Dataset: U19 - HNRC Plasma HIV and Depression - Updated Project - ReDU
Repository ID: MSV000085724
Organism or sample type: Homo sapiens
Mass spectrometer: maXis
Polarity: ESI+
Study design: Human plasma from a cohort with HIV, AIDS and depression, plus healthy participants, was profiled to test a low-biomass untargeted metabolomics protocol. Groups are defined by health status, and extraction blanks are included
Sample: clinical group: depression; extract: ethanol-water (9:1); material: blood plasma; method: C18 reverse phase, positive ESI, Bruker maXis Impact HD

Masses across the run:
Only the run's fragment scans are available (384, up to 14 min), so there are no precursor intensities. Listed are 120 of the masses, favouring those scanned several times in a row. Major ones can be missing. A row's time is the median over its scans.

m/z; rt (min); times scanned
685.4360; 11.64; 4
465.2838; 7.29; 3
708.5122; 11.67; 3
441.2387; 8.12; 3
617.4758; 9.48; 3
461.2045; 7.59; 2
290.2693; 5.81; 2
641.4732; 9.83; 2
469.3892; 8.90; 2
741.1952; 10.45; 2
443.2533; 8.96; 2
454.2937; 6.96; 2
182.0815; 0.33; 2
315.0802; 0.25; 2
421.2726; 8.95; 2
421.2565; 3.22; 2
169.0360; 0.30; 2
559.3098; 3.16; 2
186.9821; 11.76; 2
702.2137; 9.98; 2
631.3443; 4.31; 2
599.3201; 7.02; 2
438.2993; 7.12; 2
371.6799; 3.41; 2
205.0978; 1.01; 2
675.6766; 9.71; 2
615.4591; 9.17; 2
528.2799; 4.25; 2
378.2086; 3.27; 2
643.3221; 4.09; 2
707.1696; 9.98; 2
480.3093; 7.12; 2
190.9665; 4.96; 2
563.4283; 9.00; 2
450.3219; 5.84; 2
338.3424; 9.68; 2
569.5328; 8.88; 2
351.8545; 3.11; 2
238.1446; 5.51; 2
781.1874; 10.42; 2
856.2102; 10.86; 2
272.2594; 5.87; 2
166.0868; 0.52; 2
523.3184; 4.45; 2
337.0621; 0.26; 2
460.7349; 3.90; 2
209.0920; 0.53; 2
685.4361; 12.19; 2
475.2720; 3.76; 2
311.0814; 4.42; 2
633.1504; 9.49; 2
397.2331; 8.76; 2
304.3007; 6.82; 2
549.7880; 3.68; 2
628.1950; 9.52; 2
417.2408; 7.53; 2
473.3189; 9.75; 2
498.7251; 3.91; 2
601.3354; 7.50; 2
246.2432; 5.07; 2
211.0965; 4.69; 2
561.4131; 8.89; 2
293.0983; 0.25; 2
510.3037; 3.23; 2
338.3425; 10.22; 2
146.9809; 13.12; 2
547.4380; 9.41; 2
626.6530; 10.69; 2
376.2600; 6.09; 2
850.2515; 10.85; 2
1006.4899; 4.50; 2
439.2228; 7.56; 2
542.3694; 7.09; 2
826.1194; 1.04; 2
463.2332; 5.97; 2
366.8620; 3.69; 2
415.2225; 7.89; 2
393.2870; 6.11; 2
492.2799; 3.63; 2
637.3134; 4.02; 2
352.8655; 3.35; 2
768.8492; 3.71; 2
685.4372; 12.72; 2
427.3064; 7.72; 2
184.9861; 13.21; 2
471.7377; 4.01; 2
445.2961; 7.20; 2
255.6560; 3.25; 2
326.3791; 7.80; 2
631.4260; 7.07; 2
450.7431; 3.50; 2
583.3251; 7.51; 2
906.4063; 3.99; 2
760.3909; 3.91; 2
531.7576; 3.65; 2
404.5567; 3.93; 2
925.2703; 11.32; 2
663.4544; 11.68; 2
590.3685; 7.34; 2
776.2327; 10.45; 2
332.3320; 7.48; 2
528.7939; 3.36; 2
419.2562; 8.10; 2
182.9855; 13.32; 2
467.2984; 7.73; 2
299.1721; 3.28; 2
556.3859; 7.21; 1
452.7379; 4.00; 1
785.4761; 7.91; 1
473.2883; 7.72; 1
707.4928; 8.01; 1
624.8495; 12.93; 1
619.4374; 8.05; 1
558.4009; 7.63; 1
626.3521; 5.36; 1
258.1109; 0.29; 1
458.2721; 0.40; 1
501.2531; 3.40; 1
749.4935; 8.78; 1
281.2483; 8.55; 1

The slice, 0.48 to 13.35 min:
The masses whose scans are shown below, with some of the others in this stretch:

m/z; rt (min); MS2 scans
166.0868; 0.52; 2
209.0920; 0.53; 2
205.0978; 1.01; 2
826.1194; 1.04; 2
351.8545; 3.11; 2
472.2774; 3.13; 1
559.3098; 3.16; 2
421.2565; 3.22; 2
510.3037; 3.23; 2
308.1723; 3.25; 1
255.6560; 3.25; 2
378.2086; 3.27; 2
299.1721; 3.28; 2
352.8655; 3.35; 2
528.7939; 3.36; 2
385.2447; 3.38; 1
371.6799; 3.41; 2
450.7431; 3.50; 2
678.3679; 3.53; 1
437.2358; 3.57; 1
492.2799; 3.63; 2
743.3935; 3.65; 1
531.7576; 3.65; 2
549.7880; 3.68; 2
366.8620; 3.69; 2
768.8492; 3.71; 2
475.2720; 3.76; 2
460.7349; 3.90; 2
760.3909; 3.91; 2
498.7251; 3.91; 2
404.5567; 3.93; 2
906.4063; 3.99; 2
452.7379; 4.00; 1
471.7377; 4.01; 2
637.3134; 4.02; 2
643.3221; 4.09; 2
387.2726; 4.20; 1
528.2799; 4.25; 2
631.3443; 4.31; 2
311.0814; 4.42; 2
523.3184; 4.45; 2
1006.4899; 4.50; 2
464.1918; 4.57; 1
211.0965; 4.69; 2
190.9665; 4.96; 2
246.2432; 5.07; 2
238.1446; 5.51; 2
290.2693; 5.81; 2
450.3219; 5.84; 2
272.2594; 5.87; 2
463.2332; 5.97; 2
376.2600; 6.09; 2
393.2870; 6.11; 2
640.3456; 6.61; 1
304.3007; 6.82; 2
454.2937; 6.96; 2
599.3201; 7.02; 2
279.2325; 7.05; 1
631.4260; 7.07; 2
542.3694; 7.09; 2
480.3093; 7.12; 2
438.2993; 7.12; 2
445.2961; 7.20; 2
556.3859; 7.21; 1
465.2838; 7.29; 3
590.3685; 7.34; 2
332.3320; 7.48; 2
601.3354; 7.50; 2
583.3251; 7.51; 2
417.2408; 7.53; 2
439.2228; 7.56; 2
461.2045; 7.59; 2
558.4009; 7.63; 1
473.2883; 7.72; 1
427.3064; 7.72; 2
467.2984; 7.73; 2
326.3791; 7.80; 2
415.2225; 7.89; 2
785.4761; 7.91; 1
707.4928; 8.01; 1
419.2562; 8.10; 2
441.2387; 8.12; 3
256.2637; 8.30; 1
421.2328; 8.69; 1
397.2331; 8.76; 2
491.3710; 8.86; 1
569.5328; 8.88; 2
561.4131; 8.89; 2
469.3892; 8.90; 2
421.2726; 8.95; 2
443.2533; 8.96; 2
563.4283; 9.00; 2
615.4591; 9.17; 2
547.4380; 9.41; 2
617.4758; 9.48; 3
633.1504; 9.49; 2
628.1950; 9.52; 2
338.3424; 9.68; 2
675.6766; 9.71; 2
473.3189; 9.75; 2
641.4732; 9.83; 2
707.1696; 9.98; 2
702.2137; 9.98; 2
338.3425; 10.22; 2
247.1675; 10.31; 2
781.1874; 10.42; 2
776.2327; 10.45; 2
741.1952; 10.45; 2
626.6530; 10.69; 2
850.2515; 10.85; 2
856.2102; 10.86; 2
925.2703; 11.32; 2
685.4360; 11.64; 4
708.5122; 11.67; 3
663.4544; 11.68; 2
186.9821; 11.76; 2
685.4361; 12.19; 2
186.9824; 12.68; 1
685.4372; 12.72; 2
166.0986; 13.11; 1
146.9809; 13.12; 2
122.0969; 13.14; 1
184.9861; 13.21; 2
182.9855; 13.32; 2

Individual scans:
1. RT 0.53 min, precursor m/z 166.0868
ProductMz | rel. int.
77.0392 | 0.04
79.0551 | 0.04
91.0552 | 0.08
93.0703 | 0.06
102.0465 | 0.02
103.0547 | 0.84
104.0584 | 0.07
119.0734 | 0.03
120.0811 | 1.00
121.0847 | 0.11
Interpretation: Phenylalanine, C9H11NO2, [M+H]+, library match (level 2). SMILES NC(Cc1ccccc1)C(=O)O.
Assigned peaks: 120.0811 = C8H10N+ phenylalanine immonium; 103.0547 = C8H7+ (loss of CH5NO2); 93.0703 = C7H9+ from *Cc1ccccc1; 91.0552 = C7H7+ benzyl/tropylium; 79.0551 = C6H7+ from *c1ccccc1

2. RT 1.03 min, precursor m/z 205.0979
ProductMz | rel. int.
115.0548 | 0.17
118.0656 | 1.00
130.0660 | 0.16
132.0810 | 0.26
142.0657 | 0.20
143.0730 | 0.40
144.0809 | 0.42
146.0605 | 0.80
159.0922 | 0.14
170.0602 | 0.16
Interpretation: C11H12N2O2, seen as [M+H]+. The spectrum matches Tryptophan, NC(Cc1c[nH]c2ccccc12)C(=O)O (MSI level 2).
Assigned peaks: 170.0602 = C11H8NO+ (loss of H2O + NH3); 159.0922 = C10H11N2+ tryptophan immonium; 146.0605 = C9H8NO+ (loss of C2H5NO); 144.0809 = C10H10N+ (loss of CH3NO2); 143.0730 = C10H9N+•; 142.0657 = C10H8N+ (loss of CH5NO2); 132.0810 = C9H10N+ from *Cc1c[nH]c2ccccc12; 130.0660 = C9H8N+ indolylmethyl (quinolinium); 118.0656 = C8H8N+ from *c1c[nH]c2ccccc12; 115.0548 = C9H7+ (loss of C2H6N2O2)

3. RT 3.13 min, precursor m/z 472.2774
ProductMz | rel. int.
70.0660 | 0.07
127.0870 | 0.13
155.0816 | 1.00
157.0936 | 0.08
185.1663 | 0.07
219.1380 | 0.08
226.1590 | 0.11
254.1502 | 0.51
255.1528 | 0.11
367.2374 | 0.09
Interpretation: C21H38N5O7+; most likely C21H37N5O7 as [M+H]+. No structure assigned. Estimated probability 0.98.
Candidates for C21H37N5O7 [M+H]+, with the chance of each: CCC(C)C(NC(=O)C(NC(=O)CNC(=O)C1CCCN1)C(C)C)C(=O)NC(CO)C(=O)O (in silico): 10%; CC(C)CC(NC(=O)C(NC(=O)CNC(=O)C1CCCN1)C(C)C)C(=O)NC(CO)C(=O)O (in silico): 4%; other: 86%
Assigned peaks: 254.1502 = C12H20N3O3+; 226.1590 = C16H20N+; 219.1380 = C14H19O2+; 185.1663 = C10H21N2O+; 155.0816 = C7H11N2O2+; 127.0870 = C6H11N2O+; 70.0660 = C4H8N+

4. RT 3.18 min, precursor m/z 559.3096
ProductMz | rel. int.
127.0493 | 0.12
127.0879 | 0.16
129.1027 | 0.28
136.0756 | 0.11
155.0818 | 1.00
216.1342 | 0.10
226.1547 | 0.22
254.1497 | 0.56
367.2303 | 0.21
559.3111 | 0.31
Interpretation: C24H43N6O9+; most likely C24H42N6O9 as [M+H]+. No structure assigned. Estimated probability 0.92.
Candidates for C24H42N6O9 [M+H]+, with the chance of each: CC(C)CC(NC(=O)C(NC(=O)CNC(=O)C1CCCN1)C(C)C)C(=O)NC(CO)C(=O)NC(CO)C(=O)O: 23%; CCC(C)C(NC(=O)C(NC(=O)CNC(=O)C1CCCN1)C(C)C)C(=O)NC(CO)C(=O)NC(CO)C(=O)O (in silico): 4%; other: 73%
Assigned peaks: 559.3111 = C24H43N6O9+ precursor; 367.2303 = C13H31N6O6+ (loss of C11H12O3); 216.1342 = C9H18N3O3+; 155.0818 = C7H11N2O2+; 136.0756 = C8H10NO+; 129.1027 = C6H13N2O+; 127.0879 = C6H11N2O+

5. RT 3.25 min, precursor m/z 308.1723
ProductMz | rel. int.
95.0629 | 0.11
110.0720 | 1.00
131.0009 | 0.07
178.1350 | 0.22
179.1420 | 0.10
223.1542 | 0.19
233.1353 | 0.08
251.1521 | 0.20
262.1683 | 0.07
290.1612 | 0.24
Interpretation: C14H22N5O3+; most likely C14H21N5O3 as [M+H]+. No structure assigned. Estimated probability 0.94.
Candidates for C14H21N5O3 [M+H]+, with the chance of each: CC(C)CC1NC(=O)CNC(=O)C(Cc2cnc[nH]2)NC1=O (in silico): 11%; CC(C)CC1NC(=O)C(Cc2cnc[nH]2)NC(=O)CNC1=O (in silico): 9%; other: 80%
Assigned peaks: 290.1612 = C14H20N5O2+ (loss of H2O); 262.1683 = C13H20N5O+ (loss of CH2O2); 251.1521 = C12H19N4O2+ (loss of C2H3NO); 178.1350 = C10H16N3+ (loss of C4H6N2O3); 110.0720 = C5H8N3+ (loss of C9H14N2O3)

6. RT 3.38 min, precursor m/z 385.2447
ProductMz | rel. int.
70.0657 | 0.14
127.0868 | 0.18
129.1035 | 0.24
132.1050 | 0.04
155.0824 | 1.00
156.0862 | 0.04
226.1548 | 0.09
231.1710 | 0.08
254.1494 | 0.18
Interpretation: C18H33N4O5+; most likely C18H32N4O5 as [M+H]+. No structure assigned. Estimated probability 1.00. Class: Polypeptides.
Candidates for C18H32N4O5 [M+H]+, with the chance of each: CC(C)CC(NC(=O)C(NC(=O)CNC(=O)C1CCCN1)C(C)C)C(=O)O (in silico): 10%; CCC(C)C(NC(=O)C(NC(=O)CNC(=O)C1CCCN1)C(C)C)C(=O)O (in silico): 7%; other: 83%
Assigned peaks: 231.1710 = C11H23N2O3+ (loss of C7H10N2O2); 226.1548 = C11H20N3O2+ (loss of C7H13NO3); 155.0824 = C7H11N2O2+; 129.1035 = C6H13N2O+; 127.0868 = C6H11N2O+; 70.0657 = C4H8N+

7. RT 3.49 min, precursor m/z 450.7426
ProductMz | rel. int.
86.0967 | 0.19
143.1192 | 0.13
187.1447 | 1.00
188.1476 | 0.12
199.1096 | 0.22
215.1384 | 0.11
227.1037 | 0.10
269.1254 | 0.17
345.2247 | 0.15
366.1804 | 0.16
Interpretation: Small ions: 143.1192 C7H15N2O+, 86.0967 C5H12N+.

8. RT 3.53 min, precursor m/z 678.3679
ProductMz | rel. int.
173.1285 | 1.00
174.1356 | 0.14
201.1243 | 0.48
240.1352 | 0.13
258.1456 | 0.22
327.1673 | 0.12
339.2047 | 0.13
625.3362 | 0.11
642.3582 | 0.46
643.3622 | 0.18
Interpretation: Unknown.

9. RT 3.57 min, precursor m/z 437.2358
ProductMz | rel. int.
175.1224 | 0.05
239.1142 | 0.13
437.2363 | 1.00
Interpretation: [M+Na]+ of C18H38O10, probably Nonaethylene glycol, OCCOCCOCCOCCOCCOCCOCCOCCOCCO. Another ion of the same compound would help confirm this. Estimated probability 0.71.
Assigned peaks: 437.2363 = C18H38NaO10+ precursor; 239.1142 = C9H19O7+ (loss of C9H19NaO3)

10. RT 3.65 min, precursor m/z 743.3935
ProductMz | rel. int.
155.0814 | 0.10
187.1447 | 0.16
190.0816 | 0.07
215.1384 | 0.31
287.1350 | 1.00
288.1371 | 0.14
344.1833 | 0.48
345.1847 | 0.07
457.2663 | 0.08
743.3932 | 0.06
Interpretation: C32H55N8O12+; most likely C32H54N8O12 as [M+H]+. No structure assigned. Estimated probability 0.94. Class: Carboxylic acids and derivatives.
Assigned peaks: 743.3932 = C32H55N8O12+ precursor; 187.1447 = C9H19N2O2+; 155.0814 = C7H11N2O2+

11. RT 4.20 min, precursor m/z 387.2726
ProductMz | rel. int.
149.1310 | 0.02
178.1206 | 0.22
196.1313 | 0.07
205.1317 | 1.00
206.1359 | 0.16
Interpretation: The ion is C20H36N4NaO2+. Estimated probability 0.98.
Assigned peaks: 205.1317 = C10H18N2NaO+ (loss of C10H18N2O); 196.1313 = C9H19NNaO2+ (loss of C11H17N3); 178.1206 = C9H17NNaO+

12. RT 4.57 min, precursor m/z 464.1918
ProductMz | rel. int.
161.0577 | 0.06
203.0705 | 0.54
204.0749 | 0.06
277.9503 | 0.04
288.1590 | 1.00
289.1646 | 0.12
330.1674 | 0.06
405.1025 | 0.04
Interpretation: C23H30NO9+; most likely C23H29NO9 as [M+H]+. No structure assigned. Estimated probability 0.95.
Candidates for C23H29NO9 [M+H]+, with the chance of each: COc1cc(C=CC=CC(=O)N2CCCCC2)ccc1OC1OC(C(=O)O)C(O)C(O)C1O (in silico): 20%; other: 80%
Assigned peaks: 288.1590 = C17H22NO3+ (loss of C6H8O6); 203.0705 = C12H11O3+

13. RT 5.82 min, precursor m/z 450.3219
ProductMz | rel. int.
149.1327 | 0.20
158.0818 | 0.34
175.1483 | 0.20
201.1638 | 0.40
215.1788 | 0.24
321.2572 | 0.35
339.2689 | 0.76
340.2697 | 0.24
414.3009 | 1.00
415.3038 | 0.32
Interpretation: Level 3: C26H43NO5 | [M+H]+ | Glycoursodeoxycholic acid or isomer | CC(CCC(=O)NCC(=O)O)C1CCC2C3C(O)CC4CC(O)CCC4(C)C3CCC12C The spectrum does not separate it from glycodeoxycholic acid (CC(CCC(=O)NCC(=O)O)C1CCC2C3CCC4CC(O)CCC4(C)C3CC(O)C12C).
Assigned peaks: 414.3009 = C26H40NO3+ (loss of 2 H2O); 339.2689 = C24H35O+; 321.2572 = C24H33+; 201.1638 = C15H21+; 175.1483 = C13H19+; 158.0818 = C7H12NO3+; 149.1327 = C11H17+

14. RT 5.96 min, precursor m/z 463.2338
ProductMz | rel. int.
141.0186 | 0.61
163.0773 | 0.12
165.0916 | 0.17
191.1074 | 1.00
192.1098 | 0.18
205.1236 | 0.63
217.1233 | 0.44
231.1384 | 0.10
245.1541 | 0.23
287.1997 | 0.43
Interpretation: The ion is C25H35O8+. Estimated probability 0.98.
Assigned peaks: 245.1541 = C16H21O2+; 231.1384 = C15H19O2+; 217.1233 = C14H17O2+; 205.1236 = C13H17O2+; 191.1074 = C12H15O2+; 165.0916 = C10H13O2+; 141.0186 = C6H5O4+

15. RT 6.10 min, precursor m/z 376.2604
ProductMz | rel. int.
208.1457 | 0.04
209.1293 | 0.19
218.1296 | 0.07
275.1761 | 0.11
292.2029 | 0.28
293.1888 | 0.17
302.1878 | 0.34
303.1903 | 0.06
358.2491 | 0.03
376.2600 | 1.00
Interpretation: The ion is C21H34N3O3+. Estimated probability 0.94.
Assigned peaks: 376.2600 = C21H34N3O3+ precursor; 358.2491 = C21H32N3O2+ (loss of H2O); 302.1878 = C17H24N3O2+ (loss of C4H10O); 293.1888 = C19H23N3+•; 292.2029 = C16H26N3O2+ (loss of C5H8O); 275.1761 = C16H23N2O2+ (loss of C5H11NO); 218.1296 = C12H16N3O+ (loss of C9H18O2); 209.1293 = C11H17N2O2+ (loss of C10H17NO); 208.1457 = C11H18N3O+ (loss of C10H16O2)

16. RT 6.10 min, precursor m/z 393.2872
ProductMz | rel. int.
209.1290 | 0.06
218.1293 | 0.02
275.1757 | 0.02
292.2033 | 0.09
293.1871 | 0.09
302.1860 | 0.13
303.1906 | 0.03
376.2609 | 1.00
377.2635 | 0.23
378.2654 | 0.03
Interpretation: Tentatively CC(C)(C)C(=O)Nc1cc(NC(=O)C(C)(C)C)cc(NC(=O)C(C)(C)C)c1 (C21H33N3O3, [M+NH4]+). Estimated probability 0.67.
Candidates for C21H33N3O3 [M+NH4]+, with the chance of each: CC(C)(C)C(=O)Nc1cc(NC(=O)C(C)(C)C)cc(NC(=O)C(C)(C)C)c1: 67%; N-[3,5-bis(2-methylbutanoylamino)phenyl]-2-methylbutanamide, CCC(C)C(=O)Nc1cc(NC(=O)C(C)CC)cc(NC(=O)C(C)CC)c1: 5%; other: 28%
Assigned peaks: 376.2609 = C21H34N3O3+ (loss of NH3); 293.1871 = C16H25N2O3+ (loss of C5H12N2); 292.2033 = C16H26N3O2+ (loss of C5H11NO); 209.1290 = C11H17N2O2+ (loss of C10H20N2O)

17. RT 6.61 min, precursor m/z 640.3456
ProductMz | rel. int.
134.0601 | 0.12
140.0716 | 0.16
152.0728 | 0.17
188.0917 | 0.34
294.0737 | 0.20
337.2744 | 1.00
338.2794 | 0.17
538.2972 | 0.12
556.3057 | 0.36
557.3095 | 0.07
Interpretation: C29H55NO12P+; most likely C29H54NO12P as [M+H]+. No structure assigned. Estimated probability 0.95. Class: Glycerophospholipids.
Candidates for C29H54NO12P [M+H]+, with the chance of each: CCCCCC=CCC=CCCCCCCCC(=O)OCC(O)COP(=O)(O)OCCNCC1(O)OCC(O)C(O)C1O: 44%; CCCCCC=CCC=CCCCCCCCC(=O)OC(CO)COP(=O)(O)OCCNCC1(O)OCC(O)C(O)C1O: 27%; Hexosyl LPE 18:2, CCCCCC=CCC=CCCCCCCCC(=O)OC(CO)COP(=O)(O)OCCNC1OC(CO)C(O)C(O)C1O: 6%; other: 23%
Assigned peaks: 556.3057 = C28H47NO8P+; 538.2972 = C28H45NO7P+; 337.2744 = C21H37O3+; 294.0737 = C10H17NO7P+; 188.0917 = C8H14NO4+; 140.0716 = C7H10NO2+; 134.0601 = C8H8NO+

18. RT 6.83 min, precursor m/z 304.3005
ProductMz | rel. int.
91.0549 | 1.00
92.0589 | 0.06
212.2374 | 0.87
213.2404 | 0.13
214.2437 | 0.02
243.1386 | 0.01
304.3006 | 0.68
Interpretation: Benzododecinium, CCCCCCCCCCCC[N+](C)(C)Cc1ccccc1 or a close isomer (C21H38N, [M]+). Estimated probability 0.96. Class: Benzene and substituted derivatives.
Assigned peaks: 304.3006 = C21H38N+ precursor; 212.2374 = C14H30N+ (loss of C7H8); 91.0549 = C7H7+

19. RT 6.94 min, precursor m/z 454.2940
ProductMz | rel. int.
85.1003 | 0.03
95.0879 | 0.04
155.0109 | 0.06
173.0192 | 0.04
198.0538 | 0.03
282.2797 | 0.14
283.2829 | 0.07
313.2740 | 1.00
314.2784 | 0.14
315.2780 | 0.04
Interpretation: [M+H]+ of LPE 16:0, C21H44NO7P (rule-based lipid annotation). Branching and the place of the chain on the backbone are not determined.
Assigned peaks: 313.2740 = C19H37O3+ (loss of C2H8NO4P); 282.2797 = C18H36NO+ (loss of C3H9O6P); 155.0109 = C3H8O5P+

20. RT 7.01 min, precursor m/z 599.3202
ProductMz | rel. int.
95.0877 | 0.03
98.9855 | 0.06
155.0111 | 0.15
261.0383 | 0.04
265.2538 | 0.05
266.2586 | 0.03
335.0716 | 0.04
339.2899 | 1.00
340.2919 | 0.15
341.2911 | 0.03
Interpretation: C27H52O12P+; most likely C27H51O12P as [M+H]+. No structure assigned. Estimated probability 0.99.
Assigned peaks: 339.2899 = C21H39O3+; 265.2538 = C18H33O+; 261.0383 = C6H14O9P+; 155.0111 = C3H8O5P+; 98.9855 = H4O4P+

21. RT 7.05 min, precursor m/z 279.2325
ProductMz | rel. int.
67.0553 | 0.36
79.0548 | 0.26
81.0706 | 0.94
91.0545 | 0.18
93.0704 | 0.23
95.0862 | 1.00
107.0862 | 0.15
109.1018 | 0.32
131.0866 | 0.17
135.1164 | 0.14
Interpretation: The ion is C18H31O2+. Estimated probability 1.00. Class: Fatty Acyls.
Assigned peaks: 135.1164 = C10H15+ (loss of C8H16O2); 131.0866 = C10H11+; 109.1018 = C8H13+ (loss of C10H18O2); 107.0862 = C8H11+ (loss of C10H20O2); 95.0862 = C7H11+ (loss of C11H20O2); 93.0704 = C7H9+ (loss of C11H22O2); 91.0545 = C7H7+ (loss of C11H24O2); 81.0706 = C6H9+ (loss of C12H22O2); 79.0548 = C6H7+; 67.0553 = C5H7+

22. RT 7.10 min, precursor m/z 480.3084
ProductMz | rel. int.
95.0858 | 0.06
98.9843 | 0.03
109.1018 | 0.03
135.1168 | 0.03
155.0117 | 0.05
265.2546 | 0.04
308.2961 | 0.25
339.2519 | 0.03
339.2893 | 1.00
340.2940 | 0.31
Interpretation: [M+H]+ of LPE 18:1, C23H46NO7P (rule-based lipid annotation). Double-bond position and branching are not determined.
Assigned peaks: 339.2893 = C21H39O3+ (loss of C2H8NO4P); 308.2961 = C20H38NO+ (loss of C3H9O6P); 155.0117 = C3H8O5P+; 95.0858 = C7H11+

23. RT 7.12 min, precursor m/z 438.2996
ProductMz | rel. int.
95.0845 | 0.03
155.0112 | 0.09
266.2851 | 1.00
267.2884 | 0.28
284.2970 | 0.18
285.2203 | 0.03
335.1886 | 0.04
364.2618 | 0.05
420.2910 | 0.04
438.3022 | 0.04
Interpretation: C21H45NO6P+; most likely C21H44NO6P as [M+H]+. No structure assigned. Estimated probability 0.97.
Assigned peaks: 438.3022 = C21H45NO6P+ precursor; 420.2910 = C21H43NO5P+ (loss of H2O); 364.2618 = C18H39NO4P+ (loss of C3H6O2); 284.2970 = C18H38NO+ (loss of C3H7O5P); 266.2851 = C18H36N+ (loss of C3H9O6P); 155.0112 = C3H8O5P+

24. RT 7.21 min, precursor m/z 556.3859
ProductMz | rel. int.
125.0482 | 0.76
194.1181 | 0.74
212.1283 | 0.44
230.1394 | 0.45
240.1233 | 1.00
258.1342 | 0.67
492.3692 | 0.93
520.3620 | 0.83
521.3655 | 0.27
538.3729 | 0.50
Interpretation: C30H54NO8+; most likely C30H53NO8 as [M+H]+. No structure assigned. Estimated probability 0.94.
Assigned peaks: 538.3729 = C30H52NO7+ (loss of H2O); 492.3692 = C29H50NO5+ (loss of CH2O2 + H2O); 258.1342 = C12H20NO5+; 240.1233 = C12H18NO4+; 230.1394 = C11H20NO4+; 212.1283 = C11H18NO3+; 194.1181 = C11H16NO2+; 125.0482 = C6H7NO2+•

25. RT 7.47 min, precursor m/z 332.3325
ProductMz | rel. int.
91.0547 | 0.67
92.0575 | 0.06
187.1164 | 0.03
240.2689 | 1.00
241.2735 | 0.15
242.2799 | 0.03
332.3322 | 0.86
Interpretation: Benzyl-dimethyl-tetradecylammonium, CCCCCCCCCCCCCC[N+](C)(C)Cc1ccccc1 or a close isomer (C23H42N, [M]+). Estimated probability 0.97.
Assigned peaks: 332.3322 = C23H42N+ precursor; 240.2689 = C16H34N+ (loss of C7H8); 91.0547 = C7H7+

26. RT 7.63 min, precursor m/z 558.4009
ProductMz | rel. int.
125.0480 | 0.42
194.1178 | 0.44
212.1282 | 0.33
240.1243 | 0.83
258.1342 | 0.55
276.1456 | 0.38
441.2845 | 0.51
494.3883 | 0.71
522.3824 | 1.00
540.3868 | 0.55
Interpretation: C30H56NO8+; most likely C30H55NO8 as [M+H]+. No structure assigned. Estimated probability 0.97.
Assigned peaks: 522.3824 = C30H52NO6+ (loss of 2 H2O); 494.3883 = C29H52NO5+ (loss of CH2O2 + H2O); 441.2845 = C24H41O7+ (loss of C6H15NO); 276.1456 = C12H22NO6+; 258.1342 = C12H20NO5+; 240.1243 = C12H18NO4+; 212.1282 = C11H18NO3+; 194.1178 = C11H16NO2+; 125.0480 = C6H7NO2+•

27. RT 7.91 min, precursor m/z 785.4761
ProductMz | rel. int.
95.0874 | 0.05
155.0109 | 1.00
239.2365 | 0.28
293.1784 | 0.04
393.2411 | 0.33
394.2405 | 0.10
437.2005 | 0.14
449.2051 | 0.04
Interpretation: Tentative composition C38H75O12P2+. Another ion of the same compound would help confirm this. Estimated probability 0.53.
Assigned peaks: 393.2411 = C19H38O6P+; 155.0109 = C3H8O5P+

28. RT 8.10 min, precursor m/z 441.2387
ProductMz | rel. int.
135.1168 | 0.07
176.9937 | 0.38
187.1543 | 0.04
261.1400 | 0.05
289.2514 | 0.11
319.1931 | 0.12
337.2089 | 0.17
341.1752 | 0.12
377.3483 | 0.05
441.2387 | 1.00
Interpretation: Tentatively CPA(18:1(9Z)/0:0), CCCCCCCCC=CCCCCCCCC(=O)OCC1COP(=O)(O)O1 or a related isomer (C21H39O6P, [M+Na]+). This scan alone may not settle the call. Estimated probability 0.53.
Assigned peaks: 441.2387 = C21H39NaO6P+ precursor; 289.2514 = C18H34NaO+ (loss of C3H5O5P); 176.9937 = C3H7NaO5P+; 135.1168 = C10H15+

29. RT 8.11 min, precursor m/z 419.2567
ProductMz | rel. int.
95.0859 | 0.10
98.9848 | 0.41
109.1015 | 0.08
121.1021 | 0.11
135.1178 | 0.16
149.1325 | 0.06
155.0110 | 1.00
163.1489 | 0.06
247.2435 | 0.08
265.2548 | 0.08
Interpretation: Appears at about the same time as scan 28, and together they fit one molecule, C21H39O6P, as [M+Na]+ there and [M+H]+ here. Tentatively CPA(18:1(9Z)/0:0), CCCCCCCCC=CCCCCCCCC(=O)OCC1COP(=O)(O)O1 or a related isomer (C21H39O6P, [M+H]+). Estimated probability 0.50.
Assigned peaks: 265.2548 = C18H33O+ (loss of C3H7O5P); 247.2435 = C18H31+ (loss of C3H9O6P); 163.1489 = C12H19+; 155.0110 = C3H8O5P+; 149.1325 = C11H17+; 135.1178 = C10H15+; 121.1021 = C9H13+; 109.1015 = C8H13+; 98.9848 = H4O4P+; 95.0859 = C7H11+

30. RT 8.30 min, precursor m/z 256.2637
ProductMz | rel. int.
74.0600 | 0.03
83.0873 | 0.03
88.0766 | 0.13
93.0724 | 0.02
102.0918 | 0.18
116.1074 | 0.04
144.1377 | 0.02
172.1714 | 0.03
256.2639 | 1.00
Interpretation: [M+H]+ of C16H33NO; probably Palmitamide, CCCCCCCCCCCCCCCC(N)=O or a near isomer. Estimated probability 0.74.
Assigned peaks: 256.2639 = C16H34NO+ precursor; 116.1074 = C6H14NO+ (loss of C10H20); 102.0918 = C5H12NO+ (loss of C11H22); 88.0766 = C4H10NO+ (loss of C12H24); 74.0600 = C3H8NO+ (loss of C13H26)

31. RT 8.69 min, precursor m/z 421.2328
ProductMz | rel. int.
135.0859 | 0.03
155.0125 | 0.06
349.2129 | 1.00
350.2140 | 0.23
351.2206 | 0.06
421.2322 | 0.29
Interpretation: C18H39NaO7P+; most likely C18H39O7P as [M+Na]+. No structure assigned. Estimated probability 0.72.
Candidates for C18H39O7P [M+Na]+, with the chance of each: Tri(butoxyethyl)phosphate, CCCCOCCOP(=O)(OCCOCCCC)OCCOCCCC: 18%; 2-[2-(2-dodecoxyethoxy)ethoxy]ethyl dihydrogen phosphate, CCCCCCCCCCCCOCCOCCOCCOP(=O)(O)O: 3%; other: 79%
Assigned peaks: 421.2322 = C18H39NaO7P+ precursor; 349.2129 = C15H35NaO5P+ (loss of C3H4O2)

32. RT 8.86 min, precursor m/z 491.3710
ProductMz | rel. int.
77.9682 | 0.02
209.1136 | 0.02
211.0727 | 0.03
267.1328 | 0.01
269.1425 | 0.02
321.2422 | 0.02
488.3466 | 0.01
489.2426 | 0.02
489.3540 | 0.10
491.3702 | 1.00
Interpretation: Tentative composition C28H52NaO5+. Another ion of the same compound would help confirm this.

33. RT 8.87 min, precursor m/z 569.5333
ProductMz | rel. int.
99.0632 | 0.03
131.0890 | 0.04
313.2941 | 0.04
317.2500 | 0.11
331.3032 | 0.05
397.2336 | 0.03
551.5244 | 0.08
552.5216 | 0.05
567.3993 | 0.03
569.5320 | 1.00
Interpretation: Mass differences fit H2O to 551.5244.

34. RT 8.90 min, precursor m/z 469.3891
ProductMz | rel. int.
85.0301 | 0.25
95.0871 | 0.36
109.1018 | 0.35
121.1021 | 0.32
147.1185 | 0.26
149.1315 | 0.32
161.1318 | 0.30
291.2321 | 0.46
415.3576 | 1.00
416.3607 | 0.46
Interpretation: Tentative composition C28H53O5+. This scan alone may not settle the call.

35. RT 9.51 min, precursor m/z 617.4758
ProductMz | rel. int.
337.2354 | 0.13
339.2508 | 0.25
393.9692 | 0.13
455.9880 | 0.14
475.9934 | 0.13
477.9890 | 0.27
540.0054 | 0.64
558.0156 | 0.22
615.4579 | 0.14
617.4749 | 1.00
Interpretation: Tentative composition C36H66NaO6+. Another ion of the same compound would help confirm this. Some main peaks are unassigned, so the spectrum may be mixed.

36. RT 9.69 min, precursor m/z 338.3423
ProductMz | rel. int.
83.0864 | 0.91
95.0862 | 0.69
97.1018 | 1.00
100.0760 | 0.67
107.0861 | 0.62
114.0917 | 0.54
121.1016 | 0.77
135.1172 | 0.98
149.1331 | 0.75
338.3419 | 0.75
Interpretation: The ion is C22H44NO+. Estimated probability 1.00.
Assigned peaks: 338.3419 = C22H44NO+ precursor; 149.1331 = C11H17+; 135.1172 = C10H15+; 121.1016 = C9H13+; 114.0917 = C6H12NO+; 107.0861 = C8H11+; 100.0760 = C5H10NO+; 97.1018 = C7H13+; 95.0862 = C7H11+; 83.0864 = C6H11+

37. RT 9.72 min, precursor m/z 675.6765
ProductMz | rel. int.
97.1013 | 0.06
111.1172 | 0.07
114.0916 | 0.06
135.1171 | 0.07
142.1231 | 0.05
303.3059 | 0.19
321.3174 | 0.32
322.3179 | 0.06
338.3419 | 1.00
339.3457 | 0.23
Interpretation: The ion is C44H87N2O2+. Estimated probability 0.99. Class: Fatty Acyls.
Assigned peaks: 338.3419 = C22H44NO+; 321.3174 = C22H41O+; 303.3059 = C22H39+; 142.1231 = C8H16NO+; 135.1171 = C10H15+; 114.0916 = C6H12NO+; 111.1172 = C8H15+; 97.1013 = C7H13+

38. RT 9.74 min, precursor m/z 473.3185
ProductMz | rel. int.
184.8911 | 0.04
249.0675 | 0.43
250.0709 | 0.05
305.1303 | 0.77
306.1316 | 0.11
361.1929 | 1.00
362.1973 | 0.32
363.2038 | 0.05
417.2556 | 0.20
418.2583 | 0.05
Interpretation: C29H46O3P+; most likely C29H45O3P as [M+H]+. No structure assigned. Estimated probability 0.94. Class: Benzene and substituted derivatives.
Candidates for C29H45O3P [M+H]+, with the chance of each: CC(C)(C)c1ccc(OP(C)(=O)Oc2ccc(C(C)(C)C)cc2C(C)(C)C)c(C(C)(C)C)c1: 25%; bis(2,4-ditert-butylphenyl) methyl phosphite, COP(Oc1ccc(C(C)(C)C)cc1C(C)(C)C)Oc1ccc(C(C)(C)C)cc1C(C)(C)C: 14%; Cc1cc(C(C)(C)C)c(OP(O)Oc2ccc(C(C)(C)C)cc2C(C)(C)C)c(C(C)(C)C)c1: 11%; other: 50%
Assigned peaks: 417.2556 = C25H38O3P+ (loss of C4H8); 361.1929 = C21H30O3P+ (loss of C8H16); 305.1303 = C17H22O3P+ (loss of C12H24); 249.0675 = C13H14O3P+

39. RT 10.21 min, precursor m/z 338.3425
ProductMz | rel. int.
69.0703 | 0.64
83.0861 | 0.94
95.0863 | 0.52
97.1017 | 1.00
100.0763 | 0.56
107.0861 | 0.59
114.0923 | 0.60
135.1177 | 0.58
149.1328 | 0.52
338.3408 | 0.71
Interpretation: FA 22:1 amide, C22H43NO, [M+H]+ (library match).
Assigned peaks: 338.3408 = C22H44NO+ precursor; 149.1328 = C11H17+; 135.1177 = C10H15+; 114.0923 = C6H12NO+; 107.0861 = C8H11+; 100.0763 = C5H10NO+; 97.1017 = C7H13+; 95.0863 = C7H11+; 83.0861 = C6H11+; 69.0703 = C5H9+

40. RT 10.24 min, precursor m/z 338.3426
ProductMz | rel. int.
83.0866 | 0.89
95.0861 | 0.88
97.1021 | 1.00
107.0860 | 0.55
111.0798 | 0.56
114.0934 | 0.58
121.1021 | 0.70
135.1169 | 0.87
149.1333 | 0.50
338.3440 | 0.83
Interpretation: C22H44NO+; most likely C22H43NO as [M+H]+. No structure assigned. Estimated probability 0.95.
Assigned peaks: 338.3440 = C22H44NO+ precursor; 149.1333 = C11H17+; 135.1169 = C10H15+; 121.1021 = C9H13+; 107.0860 = C8H11+; 97.1021 = C7H13+; 95.0861 = C7H11+; 83.0866 = C6H11+

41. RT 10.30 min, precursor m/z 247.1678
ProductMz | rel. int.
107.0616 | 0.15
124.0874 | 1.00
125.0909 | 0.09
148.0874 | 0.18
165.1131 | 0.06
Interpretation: Tentative composition C12H19N6+. Estimated probability 0.74.
Assigned peaks: 165.1131 = C8H13N4+ (loss of C4H6N2); 148.0874 = C8H10N3+ (loss of C4H9N3); 124.0874 = C6H10N3+ (loss of C6H9N3); 107.0616 = C6H7N2+ (loss of C6H12N4)

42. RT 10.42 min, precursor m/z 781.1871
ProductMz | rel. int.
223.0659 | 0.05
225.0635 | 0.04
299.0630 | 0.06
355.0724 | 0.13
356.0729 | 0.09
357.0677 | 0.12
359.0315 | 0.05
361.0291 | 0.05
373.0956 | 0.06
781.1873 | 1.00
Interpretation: Likely siloxane background ion. This scan alone may not settle the call. Estimated probability 0.93.

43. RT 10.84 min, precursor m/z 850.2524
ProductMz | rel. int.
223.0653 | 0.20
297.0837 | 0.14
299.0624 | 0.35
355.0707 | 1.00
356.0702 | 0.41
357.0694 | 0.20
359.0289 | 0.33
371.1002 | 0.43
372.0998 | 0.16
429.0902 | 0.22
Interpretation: Likely siloxane background ion. Estimated probability 0.95.

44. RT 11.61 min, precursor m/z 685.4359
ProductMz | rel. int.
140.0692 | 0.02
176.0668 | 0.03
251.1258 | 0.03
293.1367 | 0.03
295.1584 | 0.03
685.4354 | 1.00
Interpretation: The ion is C42H63NaO4P+. Another ion of the same compound would help confirm this.

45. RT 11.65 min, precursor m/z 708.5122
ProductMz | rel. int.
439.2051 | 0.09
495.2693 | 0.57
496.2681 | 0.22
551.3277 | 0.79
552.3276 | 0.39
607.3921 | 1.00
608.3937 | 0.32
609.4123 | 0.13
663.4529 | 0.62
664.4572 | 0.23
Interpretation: Formula candidates: C44H71NO4P+, score 0.12. Mass differences fit C2H7N to 663.4529.

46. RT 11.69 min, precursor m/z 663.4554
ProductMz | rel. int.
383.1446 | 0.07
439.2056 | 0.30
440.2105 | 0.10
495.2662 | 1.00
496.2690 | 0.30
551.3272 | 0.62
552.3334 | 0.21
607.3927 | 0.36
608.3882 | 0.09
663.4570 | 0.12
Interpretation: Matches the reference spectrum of Tris(2,4-di-tert-butylphenyl)phosphate. Formula C42H63O4P, ion [M+H]+, structure CC(C)(C)c1cc(C(C)(C)C)ccc1OP(=O)(Oc1ccc(C(C)(C)C)cc1C(C)(C)C)Oc1ccc(C(C)(C)C)cc1C(C)(C)C.
Assigned peaks: 663.4570 = C42H64O4P+ precursor; 607.3927 = C38H56O4P+ (loss of C4H8); 495.2662 = C30H40O4P+ (loss of C12H24); 439.2056 = C26H32O4P+

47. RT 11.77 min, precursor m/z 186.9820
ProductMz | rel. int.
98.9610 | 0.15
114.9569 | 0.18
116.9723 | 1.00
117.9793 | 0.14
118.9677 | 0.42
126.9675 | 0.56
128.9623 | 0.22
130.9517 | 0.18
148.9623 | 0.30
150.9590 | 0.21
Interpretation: Likely inorganic or metal-containing ion. Estimated probability 0.80.

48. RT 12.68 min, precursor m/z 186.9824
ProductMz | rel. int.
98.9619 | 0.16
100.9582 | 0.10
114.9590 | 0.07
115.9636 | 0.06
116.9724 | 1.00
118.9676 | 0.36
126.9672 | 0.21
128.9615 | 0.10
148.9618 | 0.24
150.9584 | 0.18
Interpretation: Likely inorganic or metal-containing ion. Estimated probability 0.80.

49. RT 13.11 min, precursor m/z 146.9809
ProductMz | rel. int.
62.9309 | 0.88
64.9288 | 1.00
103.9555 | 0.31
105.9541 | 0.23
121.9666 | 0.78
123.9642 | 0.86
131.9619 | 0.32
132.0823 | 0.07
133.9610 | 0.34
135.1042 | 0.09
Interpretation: Likely inorganic or metal-containing ion. Estimated probability 0.80.

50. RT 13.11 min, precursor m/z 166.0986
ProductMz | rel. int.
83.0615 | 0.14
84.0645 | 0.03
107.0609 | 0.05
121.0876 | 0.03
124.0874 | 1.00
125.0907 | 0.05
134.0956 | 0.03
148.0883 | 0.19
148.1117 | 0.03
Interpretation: C8H12N3O+; most likely C8H11N3O as [M+H]+. No structure assigned. Estimated probability 0.99.
Assigned peaks: 148.0883 = C8H10N3+ (loss of H2O); 124.0874 = C6H10N3+ (loss of C2H2O); 107.0609 = C6H7N2+ (loss of C2H5NO); 83.0615 = C4H7N2+ (loss of C4H5NO)

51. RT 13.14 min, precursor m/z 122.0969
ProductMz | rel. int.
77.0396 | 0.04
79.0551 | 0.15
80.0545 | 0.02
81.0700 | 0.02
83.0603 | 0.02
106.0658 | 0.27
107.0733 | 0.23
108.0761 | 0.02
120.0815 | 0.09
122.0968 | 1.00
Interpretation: Level 3: related to the [M+H]+ ion of 3,5-Dimethylpyridine, Cc1cncc(C)c1, with +CH2 (+14.0157 Da). 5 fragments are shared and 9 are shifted. So [M+H]+ of C8H11N. Suggests one more CH2 (methylated form or homolog). The scaffold is a hypothesis.
Assigned peaks: 122.0968 = C8H12N+ precursor; 107.0733 = C7H9N+•; 106.0658 = C7H8N+ (loss of CH4); 81.0700 = C6H9+ (loss of C2H3N); 79.0551 = C6H7+ (loss of C2H5N); 77.0396 = C6H5+ (loss of C2H7N)

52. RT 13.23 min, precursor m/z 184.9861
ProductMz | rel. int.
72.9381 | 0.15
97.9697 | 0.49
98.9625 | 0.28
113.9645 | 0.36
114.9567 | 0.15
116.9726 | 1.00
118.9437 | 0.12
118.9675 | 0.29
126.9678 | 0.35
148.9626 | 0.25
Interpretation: Likely inorganic or metal-containing ion. Estimated probability 0.80.

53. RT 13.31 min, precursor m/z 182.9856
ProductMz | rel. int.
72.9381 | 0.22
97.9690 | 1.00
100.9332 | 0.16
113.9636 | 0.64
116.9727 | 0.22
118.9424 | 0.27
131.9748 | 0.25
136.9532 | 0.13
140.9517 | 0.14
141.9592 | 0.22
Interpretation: Likely inorganic or metal-containing ion. Estimated probability 0.80.

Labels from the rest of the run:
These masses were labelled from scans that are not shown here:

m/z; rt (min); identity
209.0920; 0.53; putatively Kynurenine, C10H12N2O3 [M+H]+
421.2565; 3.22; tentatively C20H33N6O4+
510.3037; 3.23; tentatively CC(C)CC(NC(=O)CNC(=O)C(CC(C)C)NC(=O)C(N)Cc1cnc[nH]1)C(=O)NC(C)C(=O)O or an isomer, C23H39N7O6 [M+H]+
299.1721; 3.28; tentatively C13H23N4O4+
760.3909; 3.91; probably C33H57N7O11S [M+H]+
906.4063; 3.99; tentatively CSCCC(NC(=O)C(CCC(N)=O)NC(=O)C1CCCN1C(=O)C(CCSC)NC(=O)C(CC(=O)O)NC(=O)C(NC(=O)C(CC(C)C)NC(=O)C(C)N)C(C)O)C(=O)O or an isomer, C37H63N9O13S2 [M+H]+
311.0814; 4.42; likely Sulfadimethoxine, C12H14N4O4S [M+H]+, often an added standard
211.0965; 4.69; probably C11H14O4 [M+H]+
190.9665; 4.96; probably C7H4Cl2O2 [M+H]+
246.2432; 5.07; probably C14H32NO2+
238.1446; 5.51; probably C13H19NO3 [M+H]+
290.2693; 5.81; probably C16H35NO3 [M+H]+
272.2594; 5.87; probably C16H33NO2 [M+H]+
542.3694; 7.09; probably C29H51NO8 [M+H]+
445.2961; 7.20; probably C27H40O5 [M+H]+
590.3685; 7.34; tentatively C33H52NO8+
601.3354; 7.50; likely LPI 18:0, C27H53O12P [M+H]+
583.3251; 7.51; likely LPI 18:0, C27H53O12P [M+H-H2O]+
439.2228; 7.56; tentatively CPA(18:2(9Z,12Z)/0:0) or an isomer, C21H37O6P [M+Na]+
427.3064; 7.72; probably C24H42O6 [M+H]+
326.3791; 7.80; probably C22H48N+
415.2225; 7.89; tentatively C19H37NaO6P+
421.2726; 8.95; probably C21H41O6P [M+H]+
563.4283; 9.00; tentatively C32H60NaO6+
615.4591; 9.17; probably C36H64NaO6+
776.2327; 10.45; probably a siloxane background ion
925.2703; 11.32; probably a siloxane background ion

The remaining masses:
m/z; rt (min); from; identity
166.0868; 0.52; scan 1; putatively Phenylalanine, C9H11NO2 [M+H]+
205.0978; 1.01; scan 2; putatively Tryptophan, C11H12N2O2 [M+H]+
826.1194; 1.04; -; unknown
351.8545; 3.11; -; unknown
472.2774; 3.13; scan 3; probably C21H37N5O7 [M+H]+
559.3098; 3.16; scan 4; probably C24H42N6O9 [M+H]+
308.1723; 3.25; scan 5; probably C14H21N5O3 [M+H]+
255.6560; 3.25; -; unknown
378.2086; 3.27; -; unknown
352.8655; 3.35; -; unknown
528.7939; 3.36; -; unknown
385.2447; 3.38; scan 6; probably C18H32N4O5 [M+H]+
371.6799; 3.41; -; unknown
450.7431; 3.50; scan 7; unknown
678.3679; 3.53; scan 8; unknown
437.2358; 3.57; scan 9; likely Nonaethylene glycol, C18H38O10 [M+Na]+, usually a lab contaminant
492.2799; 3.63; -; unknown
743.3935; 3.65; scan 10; probably C32H54N8O12 [M+H]+
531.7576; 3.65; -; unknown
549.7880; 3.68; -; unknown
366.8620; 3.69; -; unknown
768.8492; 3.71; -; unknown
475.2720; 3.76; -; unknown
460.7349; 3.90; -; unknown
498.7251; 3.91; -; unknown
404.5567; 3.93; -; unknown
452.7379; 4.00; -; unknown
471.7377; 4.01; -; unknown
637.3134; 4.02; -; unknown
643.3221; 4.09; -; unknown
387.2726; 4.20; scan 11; C20H36N4NaO2+
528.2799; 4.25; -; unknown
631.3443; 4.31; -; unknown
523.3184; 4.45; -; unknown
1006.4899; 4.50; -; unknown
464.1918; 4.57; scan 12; probably C23H29NO9 [M+H]+
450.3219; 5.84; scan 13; tentatively Glycoursodeoxycholic acid or an isomer, C26H43NO5 [M+H]+
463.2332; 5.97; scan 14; C25H35O8+
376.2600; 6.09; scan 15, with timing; probably [M+H]+ of the molecule that gives 393.2870 (C21H33N3O3), usually a lab contaminant
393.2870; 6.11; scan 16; tentatively CC(C)(C)C(=O)Nc1cc(NC(=O)C(C)(C)C)cc(NC(=O)C(C)(C)C)c1, C21H33N3O3 [M+NH4]+, usually a lab contaminant
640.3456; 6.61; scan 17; probably C29H54NO12P [M+H]+
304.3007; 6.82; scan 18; Benzododecinium or an isomer, C21H38N [M]+, usually a lab contaminant
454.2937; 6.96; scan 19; LPE 16:0, C21H44NO7P [M+H]+
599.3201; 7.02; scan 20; probably C27H51O12P [M+H]+
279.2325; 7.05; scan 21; C18H31O2+
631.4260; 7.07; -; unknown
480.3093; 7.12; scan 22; LPE 18:1, C23H46NO7P [M+H]+
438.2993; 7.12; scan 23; probably C21H44NO6P [M+H]+
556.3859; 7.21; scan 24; probably C30H53NO8 [M+H]+
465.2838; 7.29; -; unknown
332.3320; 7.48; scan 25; Benzyl-dimethyl-tetradecylammonium or an isomer, C23H42N [M]+, usually a lab contaminant
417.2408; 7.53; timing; probably [M+H]+ of the molecule that gives 439.2228 (tentatively CPA(18:2(9Z,12Z)/0:0) or an isomer)
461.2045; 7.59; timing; probably [M+2Na-H]+ of the molecule that gives 439.2228 (tentatively CPA(18:2(9Z,12Z)/0:0) or an isomer)
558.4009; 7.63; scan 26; probably C30H55NO8 [M+H]+
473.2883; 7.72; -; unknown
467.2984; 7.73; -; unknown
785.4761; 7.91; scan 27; tentatively C38H75O12P2+
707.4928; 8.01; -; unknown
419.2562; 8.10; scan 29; tentatively CPA(18:1(9Z)/0:0) or an isomer, C21H39O6P [M+H]+
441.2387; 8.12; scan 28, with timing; probably [M+Na]+ of the molecule that gives 419.2562 (tentatively CPA(18:1(9Z)/0:0) or an isomer)
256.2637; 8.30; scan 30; likely Palmitamide or an isomer, C16H33NO [M+H]+, usually a lab contaminant
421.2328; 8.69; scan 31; probably C18H39O7P [M+Na]+
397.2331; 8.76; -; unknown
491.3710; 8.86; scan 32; tentatively C28H52NaO5+
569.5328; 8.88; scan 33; unknown
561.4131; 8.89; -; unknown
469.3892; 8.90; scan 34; tentatively C28H53O5+
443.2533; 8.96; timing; probably [M+Na]+ of the molecule that gives 421.2726 (C21H41O6P)
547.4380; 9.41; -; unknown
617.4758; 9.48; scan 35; tentatively C36H66NaO6+ (the spectrum may be mixed)
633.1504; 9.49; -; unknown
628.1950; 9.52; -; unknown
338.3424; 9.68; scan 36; C22H44NO+
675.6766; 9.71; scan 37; C44H87N2O2+
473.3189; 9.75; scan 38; probably C29H45O3P [M+H]+
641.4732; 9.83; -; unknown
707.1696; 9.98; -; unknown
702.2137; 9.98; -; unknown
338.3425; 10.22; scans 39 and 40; putatively FA 22:1 amide, C22H43NO [M+H]+, usually a lab contaminant
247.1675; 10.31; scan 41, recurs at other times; tentatively C12H19N6+ (perhaps background, or a peak's tail)
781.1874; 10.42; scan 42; probably a siloxane background ion
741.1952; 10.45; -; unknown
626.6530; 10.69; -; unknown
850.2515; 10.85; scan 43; probably a siloxane background ion
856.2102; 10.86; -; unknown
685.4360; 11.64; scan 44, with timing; probably [M+Na]+ of the molecule that gives 663.4544 (putatively Tris(2,4-di-tert-butylphenyl)phosphate), usually a lab contaminant
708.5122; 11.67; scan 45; unknown
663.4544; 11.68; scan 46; putatively Tris(2,4-di-tert-butylphenyl)phosphate, C42H63O4P [M+H]+, usually a lab contaminant
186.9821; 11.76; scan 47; probably an inorganic or metal-containing ion
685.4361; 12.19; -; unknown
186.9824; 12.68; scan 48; probably an inorganic or metal-containing ion
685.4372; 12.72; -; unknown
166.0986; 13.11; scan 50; probably C8H11N3O [M+H]+
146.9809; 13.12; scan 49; probably an inorganic or metal-containing ion
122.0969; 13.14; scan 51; probably C8H11N [M+H]+
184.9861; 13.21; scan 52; probably an inorganic or metal-containing ion
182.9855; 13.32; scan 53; probably an inorganic or metal-containing ion

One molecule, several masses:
- At 6.11 min, 2 masses probably come from one molecule, tentatively CC(C)(C)C(=O)Nc1cc(NC(=O)C(C)(C)C)cc(NC(=O)C(C)(C)C)c1 (C21H33N3O3), usually a lab contaminant: 393.2870 [M+NH4]+ and 376.2600 [M+H]+.
- At 7.56 min, 3 masses probably come from one molecule, tentatively CPA(18:2(9Z,12Z)/0:0) or an isomer (C21H37O6P): 439.2228 [M+Na]+, 417.2408 [M+H]+ and 461.2045 [M+2Na-H]+.
- At 8.10 min, 2 masses probably come from one molecule, tentatively CPA(18:1(9Z)/0:0) or an isomer (C21H39O6P): 419.2562 [M+H]+ and 441.2387 [M+Na]+.
- At 8.95 min, 2 masses probably come from one molecule, C21H41O6P: 421.2726 [M+H]+ and 443.2533 [M+Na]+.
- At 11.68 min, 2 masses probably come from one molecule, putatively Tris(2,4-di-tert-butylphenyl)phosphate (C42H63O4P), usually a lab contaminant: 663.4544 [M+H]+ and 685.4360 [M+Na]+.